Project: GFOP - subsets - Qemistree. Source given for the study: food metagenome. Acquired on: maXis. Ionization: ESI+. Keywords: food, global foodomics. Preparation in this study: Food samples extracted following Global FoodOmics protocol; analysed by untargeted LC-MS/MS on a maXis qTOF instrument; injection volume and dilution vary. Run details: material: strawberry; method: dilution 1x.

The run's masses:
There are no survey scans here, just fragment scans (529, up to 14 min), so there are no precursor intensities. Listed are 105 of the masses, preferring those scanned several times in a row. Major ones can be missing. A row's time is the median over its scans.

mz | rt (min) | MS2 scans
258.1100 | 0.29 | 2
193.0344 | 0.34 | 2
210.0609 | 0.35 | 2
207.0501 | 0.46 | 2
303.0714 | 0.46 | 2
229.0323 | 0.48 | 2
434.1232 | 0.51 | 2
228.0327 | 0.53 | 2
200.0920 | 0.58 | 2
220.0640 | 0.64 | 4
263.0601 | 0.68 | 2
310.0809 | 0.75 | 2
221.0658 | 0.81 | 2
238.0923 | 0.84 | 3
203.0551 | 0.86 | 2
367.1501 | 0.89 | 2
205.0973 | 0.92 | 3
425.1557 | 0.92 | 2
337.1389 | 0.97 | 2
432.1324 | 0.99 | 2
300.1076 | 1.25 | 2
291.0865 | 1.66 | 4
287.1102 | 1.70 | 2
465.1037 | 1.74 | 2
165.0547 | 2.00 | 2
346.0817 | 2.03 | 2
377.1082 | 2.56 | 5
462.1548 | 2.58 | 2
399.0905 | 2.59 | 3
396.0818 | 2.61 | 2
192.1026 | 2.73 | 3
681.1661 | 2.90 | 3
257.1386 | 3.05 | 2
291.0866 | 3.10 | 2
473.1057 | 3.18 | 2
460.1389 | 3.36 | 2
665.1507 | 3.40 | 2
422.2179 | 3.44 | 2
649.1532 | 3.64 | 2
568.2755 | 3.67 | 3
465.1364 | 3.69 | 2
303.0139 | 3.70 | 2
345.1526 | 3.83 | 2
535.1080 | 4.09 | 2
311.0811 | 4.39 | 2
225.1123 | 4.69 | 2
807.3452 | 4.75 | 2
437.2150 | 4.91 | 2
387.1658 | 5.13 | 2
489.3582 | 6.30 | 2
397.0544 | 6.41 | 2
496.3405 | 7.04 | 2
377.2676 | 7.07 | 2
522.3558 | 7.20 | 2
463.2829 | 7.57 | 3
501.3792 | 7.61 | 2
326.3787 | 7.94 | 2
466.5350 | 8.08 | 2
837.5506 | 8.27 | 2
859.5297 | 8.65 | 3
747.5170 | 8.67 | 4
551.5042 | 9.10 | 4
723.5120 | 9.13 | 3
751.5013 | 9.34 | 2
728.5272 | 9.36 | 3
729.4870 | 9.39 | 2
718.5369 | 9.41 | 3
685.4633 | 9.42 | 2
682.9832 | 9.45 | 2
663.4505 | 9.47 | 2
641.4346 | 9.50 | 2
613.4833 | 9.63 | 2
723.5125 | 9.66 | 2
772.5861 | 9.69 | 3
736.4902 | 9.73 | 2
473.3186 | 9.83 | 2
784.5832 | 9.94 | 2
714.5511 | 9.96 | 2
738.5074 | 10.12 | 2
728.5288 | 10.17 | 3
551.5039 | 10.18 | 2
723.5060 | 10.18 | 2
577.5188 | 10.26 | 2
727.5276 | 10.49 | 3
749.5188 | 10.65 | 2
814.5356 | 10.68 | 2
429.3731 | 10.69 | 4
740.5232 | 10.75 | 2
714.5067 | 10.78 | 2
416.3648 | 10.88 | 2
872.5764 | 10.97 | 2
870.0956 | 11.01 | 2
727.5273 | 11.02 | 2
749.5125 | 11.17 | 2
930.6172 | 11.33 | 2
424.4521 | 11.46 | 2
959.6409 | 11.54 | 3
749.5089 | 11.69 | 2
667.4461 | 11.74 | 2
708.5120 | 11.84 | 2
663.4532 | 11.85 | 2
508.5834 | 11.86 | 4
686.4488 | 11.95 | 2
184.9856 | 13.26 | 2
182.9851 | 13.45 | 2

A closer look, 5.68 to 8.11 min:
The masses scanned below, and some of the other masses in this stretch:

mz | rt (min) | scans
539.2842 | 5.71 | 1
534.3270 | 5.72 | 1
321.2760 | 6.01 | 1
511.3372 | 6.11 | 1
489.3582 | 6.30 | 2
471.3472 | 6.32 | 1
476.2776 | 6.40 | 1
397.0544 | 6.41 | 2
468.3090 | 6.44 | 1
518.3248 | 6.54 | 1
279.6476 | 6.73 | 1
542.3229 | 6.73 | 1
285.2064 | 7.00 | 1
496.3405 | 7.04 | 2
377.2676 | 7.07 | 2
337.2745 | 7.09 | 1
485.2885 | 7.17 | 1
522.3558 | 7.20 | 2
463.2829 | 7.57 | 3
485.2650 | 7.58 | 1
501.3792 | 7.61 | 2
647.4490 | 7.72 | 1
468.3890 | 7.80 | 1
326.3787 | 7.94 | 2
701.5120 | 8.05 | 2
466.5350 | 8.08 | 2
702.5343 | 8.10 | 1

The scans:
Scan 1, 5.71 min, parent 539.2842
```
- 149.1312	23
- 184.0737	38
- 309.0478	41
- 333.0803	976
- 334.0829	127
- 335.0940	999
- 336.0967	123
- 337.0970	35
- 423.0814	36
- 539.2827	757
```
Ion C26H44NaO10+, likely [M+Na]+ of C26H44O10; structure open. Class: Prenol lipids.
Annotated peaks: m/z 333.0803 C11H18NaO10+; m/z 335.0940 C11H20NaO10+; m/z 539.2827 C26H44NaO10+ precursor
Ranked candidates for C26H44O10 [M+Na]+: CC1CCC(C(C)(C)OC2OC(COC3OCC(O)C(O)C3O)C(O)C(O)C2O)CC2=C1CCC2C 0.18; C=CC(C)(CCC=C(C)CCC=C(C)C)OC1OC(COC2OCC(O)C(O)C2O)C(O)C(O)C1O (in silico) 0.17; not listed 0.65

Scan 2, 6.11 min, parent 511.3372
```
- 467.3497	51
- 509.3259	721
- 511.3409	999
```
Best ion formula, uncertain: C30H48NaO5+. This scan alone may not settle the call.

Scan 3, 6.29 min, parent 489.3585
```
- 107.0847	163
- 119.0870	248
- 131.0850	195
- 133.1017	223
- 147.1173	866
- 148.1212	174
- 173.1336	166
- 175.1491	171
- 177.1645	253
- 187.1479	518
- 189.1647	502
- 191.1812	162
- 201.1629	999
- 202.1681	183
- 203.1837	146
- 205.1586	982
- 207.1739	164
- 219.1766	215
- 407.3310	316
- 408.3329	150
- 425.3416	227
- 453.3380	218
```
euscaphic acid, CC1CCC2(C(=O)O)CCC3(C)C(=CCC4C5(C)CC(O)C(O)C(C)(C)C5CCC43C)C2C1(C)O or a close isomer (C30H48O5, [M+H]+). Class: Prenol lipids.
Annotated peaks: m/z 107.0847 C8H11+; m/z 131.0850 C10H11+; m/z 133.1017 C10H13+; m/z 147.1173 C11H15+; m/z 175.1491 C13H19+; m/z 177.1645 C13H21+; m/z 187.1479 C14H19+; m/z 189.1647 C14H21+; m/z 201.1629 C15H21+; m/z 205.1586 C14H21O+; m/z 207.1739 C14H23O+; m/z 407.3310 C29H43O+; m/z 425.3416 C29H45O2+ (loss of CH2O2 + H2O); m/z 453.3380 C30H45O3+ (loss of 2 H2O)
Ranked candidates for C30H48O5 [M+H]+: euscaphic acid, CC1CCC2(C(=O)O)CCC3(C)C(=CCC4C5(C)CC(O)C(O)C(C)(C)C5CCC43C)C2C1(C)O 0.28; arjunic acid, CC1(C)CCC2(C(=O)O)CCC3(C)C(=CCC4C5(C)CC(O)C(O)C(C)(C)C5CCC43C)C2C1O 0.07; CC(C(=O)O)C1(O)CCC2C3=CCC4C5(C)CC(O)C(O)C(C)(C)C5CCC4(C)C3(C)CCC21C 0.04; CC1(C)CCC2(C(=O)O)CCC3(C)C(=CCC4C5(C)CC(O)C(O)C(C)(C)C5CCC43C)C2(O)C1 0.04; not listed 0.57

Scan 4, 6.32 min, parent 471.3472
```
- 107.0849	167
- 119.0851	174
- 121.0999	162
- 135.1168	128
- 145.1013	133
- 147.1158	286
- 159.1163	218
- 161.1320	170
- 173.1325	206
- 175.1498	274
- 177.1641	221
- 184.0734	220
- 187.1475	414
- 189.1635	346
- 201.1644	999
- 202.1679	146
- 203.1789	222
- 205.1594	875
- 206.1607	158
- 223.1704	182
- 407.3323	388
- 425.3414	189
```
Appears at about the same time as scan 3, and together they fit one molecule, C30H48O5, as [M+H]+ there and [M+H-H2O]+ here. So this ion is probably C30H47O4+.
Annotated peaks: m/z 107.0849 C8H11+; m/z 119.0851 C9H11+; m/z 135.1168 C10H15+; m/z 145.1013 C11H13+; m/z 159.1163 C12H15+; m/z 161.1320 C12H17+; m/z 173.1325 C13H17+; m/z 177.1641 C13H21+; m/z 187.1475 C14H19+; m/z 189.1635 C14H21+; m/z 201.1644 C15H21+; m/z 203.1789 C15H23+; m/z 205.1594 C14H21O+; m/z 407.3323 C29H43O+ (loss of CH2O2 + H2O); m/z 425.3414 C29H45O2+ (loss of CH2O2)

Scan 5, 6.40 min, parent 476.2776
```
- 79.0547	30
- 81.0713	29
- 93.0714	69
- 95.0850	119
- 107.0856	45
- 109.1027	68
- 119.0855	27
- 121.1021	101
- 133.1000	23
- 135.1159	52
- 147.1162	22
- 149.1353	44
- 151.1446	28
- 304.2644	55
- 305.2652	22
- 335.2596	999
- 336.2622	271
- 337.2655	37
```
Lipid: LPE 18:3 (C23H42NO7P, [M+H]+).
Annotated peaks: m/z 95.0850 C7H11+; m/z 107.0856 C8H11+; m/z 121.1021 C9H13+; m/z 304.2644 C20H34NO+; m/z 335.2596 C21H35O3+

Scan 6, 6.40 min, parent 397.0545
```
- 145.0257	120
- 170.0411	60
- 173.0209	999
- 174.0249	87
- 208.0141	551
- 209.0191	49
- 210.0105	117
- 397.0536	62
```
[M+H]+, C16H11ClF6N2O, O=C(NCCc1ncc(C(F)(F)F)cc1Cl)c1ccccc1C(F)(F)F, Fluopyram [level 2].
Annotated peaks: m/z 145.0257 C7H4F3+; m/z 173.0209 C8H4F3O+; m/z 208.0141 C8H6ClF3N+; m/z 397.0536 C16H12ClF6N2O+ precursor

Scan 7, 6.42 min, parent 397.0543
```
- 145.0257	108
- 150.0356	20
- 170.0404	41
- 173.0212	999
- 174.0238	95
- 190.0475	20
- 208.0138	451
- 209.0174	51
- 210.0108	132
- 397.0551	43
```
[M+H]+ of Fluopyram (C16H11ClF6N2O); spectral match. O=C(NCCc1ncc(C(F)(F)F)cc1Cl)c1ccccc1C(F)(F)F. Class: Benzene and substituted derivatives.
Annotated peaks: m/z 145.0257 C7H4F3+; m/z 150.0356 C8H5FNO+; m/z 173.0212 C8H4F3O+; m/z 208.0138 C8H6ClF3N+; m/z 397.0551 C16H12ClF6N2O+ precursor

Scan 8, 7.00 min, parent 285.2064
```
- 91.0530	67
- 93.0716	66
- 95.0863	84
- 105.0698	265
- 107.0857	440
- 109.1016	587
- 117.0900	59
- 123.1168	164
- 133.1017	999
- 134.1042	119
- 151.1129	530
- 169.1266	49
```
Ion C16H29O4+, likely [M+H]+ of C16H28O4; structure open.
Annotated peaks: m/z 95.0863 C7H11+; m/z 105.0698 C8H9+; m/z 107.0857 C8H11+; m/z 109.1016 C8H13+; m/z 123.1168 C9H15+; m/z 133.1017 C10H13+

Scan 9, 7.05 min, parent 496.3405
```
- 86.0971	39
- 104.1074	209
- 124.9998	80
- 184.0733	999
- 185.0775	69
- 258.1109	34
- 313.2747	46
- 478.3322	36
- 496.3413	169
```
Level 3: LPC 16:0 | C24H50NO7P | [M+H]+.
Annotated peaks: m/z 104.1074 C5H14NO+; m/z 124.9998 C2H6O4P+; m/z 184.0733 C5H15NO4P+; m/z 313.2747 C19H37O3+; m/z 496.3413 C24H51NO7P+ precursor

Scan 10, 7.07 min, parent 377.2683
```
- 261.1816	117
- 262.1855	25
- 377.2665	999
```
Best ion formula, uncertain: C21H38NaO4+. This scan alone may not settle the call.
Annotated peaks: m/z 261.1816 C15H26NaO2+; m/z 377.2665 C21H38NaO4+ precursor

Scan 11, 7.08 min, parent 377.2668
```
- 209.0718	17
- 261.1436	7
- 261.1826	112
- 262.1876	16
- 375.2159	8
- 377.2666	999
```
The ion is C21H38NaO4+.
Annotated peaks: m/z 261.1826 C15H26NaO2+; m/z 377.2666 C21H38NaO4+ precursor

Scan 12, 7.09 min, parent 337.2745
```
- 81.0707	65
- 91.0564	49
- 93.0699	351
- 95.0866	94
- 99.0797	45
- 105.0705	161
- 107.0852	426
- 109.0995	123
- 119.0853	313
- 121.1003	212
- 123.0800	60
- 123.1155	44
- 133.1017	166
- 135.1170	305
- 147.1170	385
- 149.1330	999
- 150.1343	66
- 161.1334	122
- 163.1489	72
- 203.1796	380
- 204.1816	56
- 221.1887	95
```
A weak lead: MG O-18:4, C21H36O3, [M+H]+.
Annotated peaks: m/z 81.0707 C6H9+; m/z 93.0699 C7H9+; m/z 99.0797 C6H11O+; m/z 105.0705 C8H9+; m/z 107.0852 C8H11+; m/z 119.0853 C9H11+; m/z 121.1003 C9H13+; m/z 123.0800 C8H11O+; m/z 133.1017 C10H13+; m/z 135.1170 C10H15+; m/z 147.1170 C11H15+; m/z 149.1330 C11H17+; m/z 161.1334 C12H17+; m/z 163.1489 C12H19+; m/z 203.1796 C15H23+

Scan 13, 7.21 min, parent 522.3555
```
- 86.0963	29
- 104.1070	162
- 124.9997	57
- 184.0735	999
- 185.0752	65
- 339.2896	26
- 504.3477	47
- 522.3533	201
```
[M+H]+ of LPC 18:1, C26H52NO7P (rule-based lipid annotation).
Annotated peaks: m/z 104.1070 C5H14NO+; m/z 124.9997 C2H6O4P+; m/z 184.0735 C5H15NO4P+; m/z 522.3533 C26H53NO7P+ precursor

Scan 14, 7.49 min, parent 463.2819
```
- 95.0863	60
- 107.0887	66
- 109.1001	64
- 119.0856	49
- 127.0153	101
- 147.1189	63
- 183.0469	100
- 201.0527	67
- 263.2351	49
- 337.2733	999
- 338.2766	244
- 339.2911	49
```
Tentatively CCCCCC=CCC=CCCCCCCCC(=O)OCC(O)COP(=O)(O)OCC or a related isomer (C23H43O7P, [M+H]+). Class: Glycerophospholipids.
Annotated peaks: m/z 95.0863 C7H11+; m/z 119.0856 C9H11+; m/z 127.0153 C2H8O4P+; m/z 201.0527 C5H14O6P+; m/z 337.2733 C21H37O3+
Ranked candidates for C23H43O7P [M+H]+: CCCCCC=CCC=CCCCCCCCC(=O)OCC(O)COP(=O)(O)OCC 0.41; CCCCCC=CCC=CCCCCCCCC(=O)OC(CO)COP(=O)(O)OCC (in silico) 0.05; not listed 0.54

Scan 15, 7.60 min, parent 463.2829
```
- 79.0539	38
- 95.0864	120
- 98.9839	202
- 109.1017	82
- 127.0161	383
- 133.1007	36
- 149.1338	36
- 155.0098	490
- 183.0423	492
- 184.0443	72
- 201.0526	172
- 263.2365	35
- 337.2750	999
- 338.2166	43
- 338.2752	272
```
Tentatively CCCCCC=CCC=CCCCCCCCC(=O)OCC(O)COP(=O)(O)OCC or a related isomer (C23H43O7P, [M+H]+). Class: Glycerophospholipids.
Annotated peaks: m/z 95.0864 C7H11+; m/z 98.9839 H4O4P+; m/z 109.1017 C8H13+; m/z 127.0161 C2H8O4P+; m/z 155.0098 C3H8O5P+; m/z 183.0423 C5H12O5P+; m/z 201.0526 C5H14O6P+; m/z 337.2750 C21H37O3+
Ranked candidates for C23H43O7P [M+H]+: CCCCCC=CCC=CCCCCCCCC(=O)OCC(O)COP(=O)(O)OCC 0.41; CCCCCC=CCC=CCCCCCCCC(=O)OC(CO)COP(=O)(O)OCC (in silico) 0.05; not listed 0.54

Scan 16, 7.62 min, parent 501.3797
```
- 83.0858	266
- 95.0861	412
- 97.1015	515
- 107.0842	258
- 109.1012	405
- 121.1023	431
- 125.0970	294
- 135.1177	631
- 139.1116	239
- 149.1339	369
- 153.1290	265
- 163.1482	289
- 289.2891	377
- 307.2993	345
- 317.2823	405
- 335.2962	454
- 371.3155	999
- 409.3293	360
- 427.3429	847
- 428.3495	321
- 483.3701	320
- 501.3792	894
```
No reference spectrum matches. Formula: undetermined. Losses from the precursor: H2O to 483.3701. Low-mass fragments fit 163.1482 C12H19+, 139.1116 C9H15O+, 109.1012 C8H13+, 97.1015 C7H13+, 95.0861 C7H11+, 83.0858 C6H11+.

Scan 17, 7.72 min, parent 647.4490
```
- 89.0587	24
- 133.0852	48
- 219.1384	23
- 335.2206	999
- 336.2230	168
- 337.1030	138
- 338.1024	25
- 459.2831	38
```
The ion is C36H64NaO8+.

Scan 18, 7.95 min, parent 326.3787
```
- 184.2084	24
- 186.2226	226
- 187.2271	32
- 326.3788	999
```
Didecyl-dimethylammonium, CCCCCCCCCC[N+](C)(C)CCCCCCCCCC or a close isomer (C22H48N, [M]+). Class: Organonitrogen compounds.
Annotated peaks: m/z 186.2226 C12H28N+; m/z 326.3788 C22H48N+ precursor

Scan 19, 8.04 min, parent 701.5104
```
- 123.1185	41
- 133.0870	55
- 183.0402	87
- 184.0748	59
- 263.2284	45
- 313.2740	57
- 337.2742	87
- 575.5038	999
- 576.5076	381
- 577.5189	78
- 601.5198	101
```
Tentatively 1-palmitoyl-2-linoleoyl-glycero-3-phosphoethanol, CCCCCC=CCC=CCCCCCCCC(=O)OC(COC(=O)CCCCCCCCCCCCCCC)COP(=O)(O)OCC or a related isomer (C39H73O8P, [M+H]+). Class: Glycerophospholipids.
Annotated peaks: m/z 313.2740 C19H37O3+; m/z 337.2742 C21H37O3+; m/z 575.5038 C37H67O4+; m/z 577.5189 C37H69O4+; m/z 601.5198 C39H69O4+

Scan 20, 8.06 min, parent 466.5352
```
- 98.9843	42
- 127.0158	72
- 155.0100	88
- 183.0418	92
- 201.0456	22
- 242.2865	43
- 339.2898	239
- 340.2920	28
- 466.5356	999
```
Best ion formula, uncertain: C32H68N+. This scan alone may not settle the call.

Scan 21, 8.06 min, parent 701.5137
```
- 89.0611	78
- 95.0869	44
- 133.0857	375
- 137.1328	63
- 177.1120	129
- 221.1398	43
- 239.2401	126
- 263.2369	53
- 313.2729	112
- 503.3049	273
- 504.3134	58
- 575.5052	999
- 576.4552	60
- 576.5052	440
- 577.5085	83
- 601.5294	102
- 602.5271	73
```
Tentatively CCCCCCCC=CCCCCCCCC(=O)OCC(COP(=O)(O)OCC)OC(=O)CCCCCCCC=CCCCCCCC or a related isomer (C39H73O8P, [M+H]+). Class: Glycerophospholipids.
Annotated peaks: m/z 137.1328 C10H17+; m/z 263.2369 C18H31O+; m/z 313.2729 C19H37O3+; m/z 575.5052 C37H67O4+

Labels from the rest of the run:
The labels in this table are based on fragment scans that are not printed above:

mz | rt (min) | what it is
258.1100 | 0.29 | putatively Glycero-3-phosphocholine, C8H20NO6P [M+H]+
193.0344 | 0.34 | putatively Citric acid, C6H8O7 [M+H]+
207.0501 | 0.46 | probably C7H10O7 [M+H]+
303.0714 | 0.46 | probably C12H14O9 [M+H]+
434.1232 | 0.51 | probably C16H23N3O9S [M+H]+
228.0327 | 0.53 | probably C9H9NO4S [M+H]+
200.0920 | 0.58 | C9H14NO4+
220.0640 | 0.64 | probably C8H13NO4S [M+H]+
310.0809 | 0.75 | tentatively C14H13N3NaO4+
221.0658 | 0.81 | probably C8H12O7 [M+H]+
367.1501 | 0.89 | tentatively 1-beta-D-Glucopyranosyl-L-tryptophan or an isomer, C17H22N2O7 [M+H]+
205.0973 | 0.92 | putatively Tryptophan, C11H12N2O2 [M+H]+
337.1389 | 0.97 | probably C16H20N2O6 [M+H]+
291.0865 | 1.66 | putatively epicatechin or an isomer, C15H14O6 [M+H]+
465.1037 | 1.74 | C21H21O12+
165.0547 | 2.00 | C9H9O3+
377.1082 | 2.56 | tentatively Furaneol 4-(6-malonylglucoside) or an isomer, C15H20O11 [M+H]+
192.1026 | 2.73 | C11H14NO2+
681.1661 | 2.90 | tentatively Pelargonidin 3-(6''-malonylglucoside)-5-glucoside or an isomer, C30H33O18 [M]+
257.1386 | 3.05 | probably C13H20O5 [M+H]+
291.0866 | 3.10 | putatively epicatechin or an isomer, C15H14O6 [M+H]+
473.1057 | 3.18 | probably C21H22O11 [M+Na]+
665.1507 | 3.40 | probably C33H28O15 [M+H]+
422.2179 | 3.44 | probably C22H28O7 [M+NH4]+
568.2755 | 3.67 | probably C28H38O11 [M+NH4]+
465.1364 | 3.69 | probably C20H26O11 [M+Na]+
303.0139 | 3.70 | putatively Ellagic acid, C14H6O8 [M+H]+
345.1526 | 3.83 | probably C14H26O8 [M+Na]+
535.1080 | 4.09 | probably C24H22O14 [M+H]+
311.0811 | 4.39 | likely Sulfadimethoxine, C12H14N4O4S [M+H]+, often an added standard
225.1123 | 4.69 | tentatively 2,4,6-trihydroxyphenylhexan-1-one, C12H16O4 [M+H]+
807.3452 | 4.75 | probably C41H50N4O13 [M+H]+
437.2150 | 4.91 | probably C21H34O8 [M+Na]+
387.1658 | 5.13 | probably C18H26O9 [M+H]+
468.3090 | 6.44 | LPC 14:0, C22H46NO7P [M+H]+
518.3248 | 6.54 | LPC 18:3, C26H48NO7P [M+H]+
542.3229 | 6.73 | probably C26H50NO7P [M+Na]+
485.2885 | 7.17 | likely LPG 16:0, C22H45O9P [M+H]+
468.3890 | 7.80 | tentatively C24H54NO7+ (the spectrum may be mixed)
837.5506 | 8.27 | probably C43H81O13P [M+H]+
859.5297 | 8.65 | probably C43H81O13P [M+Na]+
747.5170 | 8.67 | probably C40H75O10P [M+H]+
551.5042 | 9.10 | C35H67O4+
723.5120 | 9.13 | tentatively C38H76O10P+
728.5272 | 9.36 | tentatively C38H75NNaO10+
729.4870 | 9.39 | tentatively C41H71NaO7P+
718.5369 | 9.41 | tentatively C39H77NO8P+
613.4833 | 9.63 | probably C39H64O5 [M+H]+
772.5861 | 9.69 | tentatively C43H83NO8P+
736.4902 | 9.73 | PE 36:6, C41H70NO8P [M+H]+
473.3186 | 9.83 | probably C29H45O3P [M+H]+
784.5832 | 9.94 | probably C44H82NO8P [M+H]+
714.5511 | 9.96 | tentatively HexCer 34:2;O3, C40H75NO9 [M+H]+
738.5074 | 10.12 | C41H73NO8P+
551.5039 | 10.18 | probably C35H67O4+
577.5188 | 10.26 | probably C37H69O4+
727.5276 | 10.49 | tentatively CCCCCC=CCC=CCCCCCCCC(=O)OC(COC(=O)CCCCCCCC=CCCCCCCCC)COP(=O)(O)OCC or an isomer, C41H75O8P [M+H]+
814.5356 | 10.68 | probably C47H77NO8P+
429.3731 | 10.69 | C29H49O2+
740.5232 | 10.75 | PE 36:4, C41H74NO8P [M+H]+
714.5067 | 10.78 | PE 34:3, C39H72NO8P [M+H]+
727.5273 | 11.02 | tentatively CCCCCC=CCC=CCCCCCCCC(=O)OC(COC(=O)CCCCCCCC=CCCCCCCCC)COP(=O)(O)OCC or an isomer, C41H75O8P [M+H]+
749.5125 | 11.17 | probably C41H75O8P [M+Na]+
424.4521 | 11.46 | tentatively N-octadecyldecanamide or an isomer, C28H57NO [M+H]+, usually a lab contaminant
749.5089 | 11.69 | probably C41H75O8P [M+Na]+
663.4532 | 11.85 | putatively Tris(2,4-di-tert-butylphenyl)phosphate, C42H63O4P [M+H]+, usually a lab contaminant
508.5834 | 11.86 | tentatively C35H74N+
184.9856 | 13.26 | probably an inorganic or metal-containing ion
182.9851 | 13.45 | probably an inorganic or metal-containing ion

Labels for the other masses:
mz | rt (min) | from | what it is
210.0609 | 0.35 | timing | probably [M+NH4]+ of the molecule that gives 193.0344 (putatively Citric acid)
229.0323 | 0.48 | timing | probably [M+Na]+ of the molecule that gives 207.0501 (C7H10O7)
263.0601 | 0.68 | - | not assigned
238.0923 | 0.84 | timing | probably [M+NH4]+ of the molecule that gives 221.0658 (C8H12O7)
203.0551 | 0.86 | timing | probably [M+H-H2O]+ of the molecule that gives 221.0658 (C8H12O7)
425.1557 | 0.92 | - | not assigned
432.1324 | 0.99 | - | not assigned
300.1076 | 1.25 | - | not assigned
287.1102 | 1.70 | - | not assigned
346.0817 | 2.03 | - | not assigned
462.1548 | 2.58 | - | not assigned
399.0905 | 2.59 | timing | probably [M+Na]+ of the molecule that gives 377.1082 (tentatively Furaneol 4-(6-malonylglucoside) or an isomer)
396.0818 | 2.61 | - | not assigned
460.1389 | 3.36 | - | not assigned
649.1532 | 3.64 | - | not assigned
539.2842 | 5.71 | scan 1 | probably C26H44O10 [M+Na]+
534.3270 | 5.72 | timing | probably [M+NH4]+ of the molecule that gives 539.2842 (C26H44O10)
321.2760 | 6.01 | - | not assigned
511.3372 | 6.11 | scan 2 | tentatively C30H48NaO5+
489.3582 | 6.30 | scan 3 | euscaphic acid or an isomer, C30H48O5 [M+H]+
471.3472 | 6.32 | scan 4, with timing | probably [M+H-H2O]+ of the molecule that gives 489.3582 (euscaphic acid or an isomer)
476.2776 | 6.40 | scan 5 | LPE 18:3, C23H42NO7P [M+H]+
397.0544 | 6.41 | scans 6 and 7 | putatively Fluopyram, C16H11ClF6N2O [M+H]+
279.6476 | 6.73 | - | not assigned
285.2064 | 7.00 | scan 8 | probably C16H28O4 [M+H]+
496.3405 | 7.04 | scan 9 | LPC 16:0, C24H50NO7P [M+H]+
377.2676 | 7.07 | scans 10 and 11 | tentatively C21H38NaO4+
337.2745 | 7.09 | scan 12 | tentatively MG O-18:4, C21H36O3 [M+H]+
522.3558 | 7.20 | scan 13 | LPC 18:1, C26H52NO7P [M+H]+
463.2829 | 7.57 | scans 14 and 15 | tentatively CCCCCC=CCC=CCCCCCCCC(=O)OCC(O)COP(=O)(O)OCC or an isomer, C23H43O7P [M+H]+
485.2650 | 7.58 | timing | probably [M+Na]+ of the molecule that gives 463.2829 (tentatively CCCCCC=CCC=CCCCCCCCC(=O)OCC(O)COP(=O)(O)OCC or an isomer)
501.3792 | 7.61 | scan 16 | not assigned
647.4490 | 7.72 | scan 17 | C36H64NaO8+
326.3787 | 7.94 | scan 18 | Didecyl-dimethylammonium or an isomer, C22H48N [M]+, usually a lab contaminant
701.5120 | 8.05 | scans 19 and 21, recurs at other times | tentatively 1-palmitoyl-2-linoleoyl-glycero-3-phosphoethanol or an isomer, C39H73O8P [M+H]+ (perhaps background, or a peak's tail)
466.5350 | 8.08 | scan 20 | tentatively C32H68N+
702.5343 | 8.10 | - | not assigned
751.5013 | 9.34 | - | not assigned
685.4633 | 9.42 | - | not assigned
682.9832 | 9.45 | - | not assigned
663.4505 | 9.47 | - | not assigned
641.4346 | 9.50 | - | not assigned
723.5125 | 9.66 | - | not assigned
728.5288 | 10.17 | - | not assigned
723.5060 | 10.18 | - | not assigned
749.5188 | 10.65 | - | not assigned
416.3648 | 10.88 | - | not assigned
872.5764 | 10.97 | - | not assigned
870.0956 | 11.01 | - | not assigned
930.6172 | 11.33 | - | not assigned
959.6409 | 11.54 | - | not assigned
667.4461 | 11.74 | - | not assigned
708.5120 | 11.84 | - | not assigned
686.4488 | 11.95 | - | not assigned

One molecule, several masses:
- At 0.34 min, 2 masses probably come from one molecule, putatively Citric acid (C6H8O7): 193.0344 [M+H]+ and 210.0609 [M+NH4]+.
- At 0.46 min, 2 masses probably come from one molecule, C7H10O7: 207.0501 [M+H]+ and 229.0323 [M+Na]+.
- At 0.81 min, 3 masses probably come from one molecule, C8H12O7: 221.0658 [M+H]+, 238.0923 [M+NH4]+ and 203.0551 [M+H-H2O]+.
- At 2.56 min, 2 masses probably come from one molecule, tentatively Furaneol 4-(6-malonylglucoside) or an isomer (C15H20O11): 377.1082 [M+H]+ and 399.0905 [M+Na]+.
- At 5.71 min, 2 masses probably come from one molecule, C26H44O10: 539.2842 [M+Na]+ and 534.3270 [M+NH4]+.
- At 6.30 min, 2 masses probably come from one molecule, euscaphic acid or an isomer (C30H48O5): 489.3582 [M+H]+ and 471.3472 [M+H-H2O]+.
- At 7.57 min, 2 masses probably come from one molecule, tentatively CCCCCC=CCC=CCCCCCCCC(=O)OCC(O)COP(=O)(O)OCC or an isomer (C23H43O7P): 463.2829 [M+H]+ and 485.2650 [M+Na]+.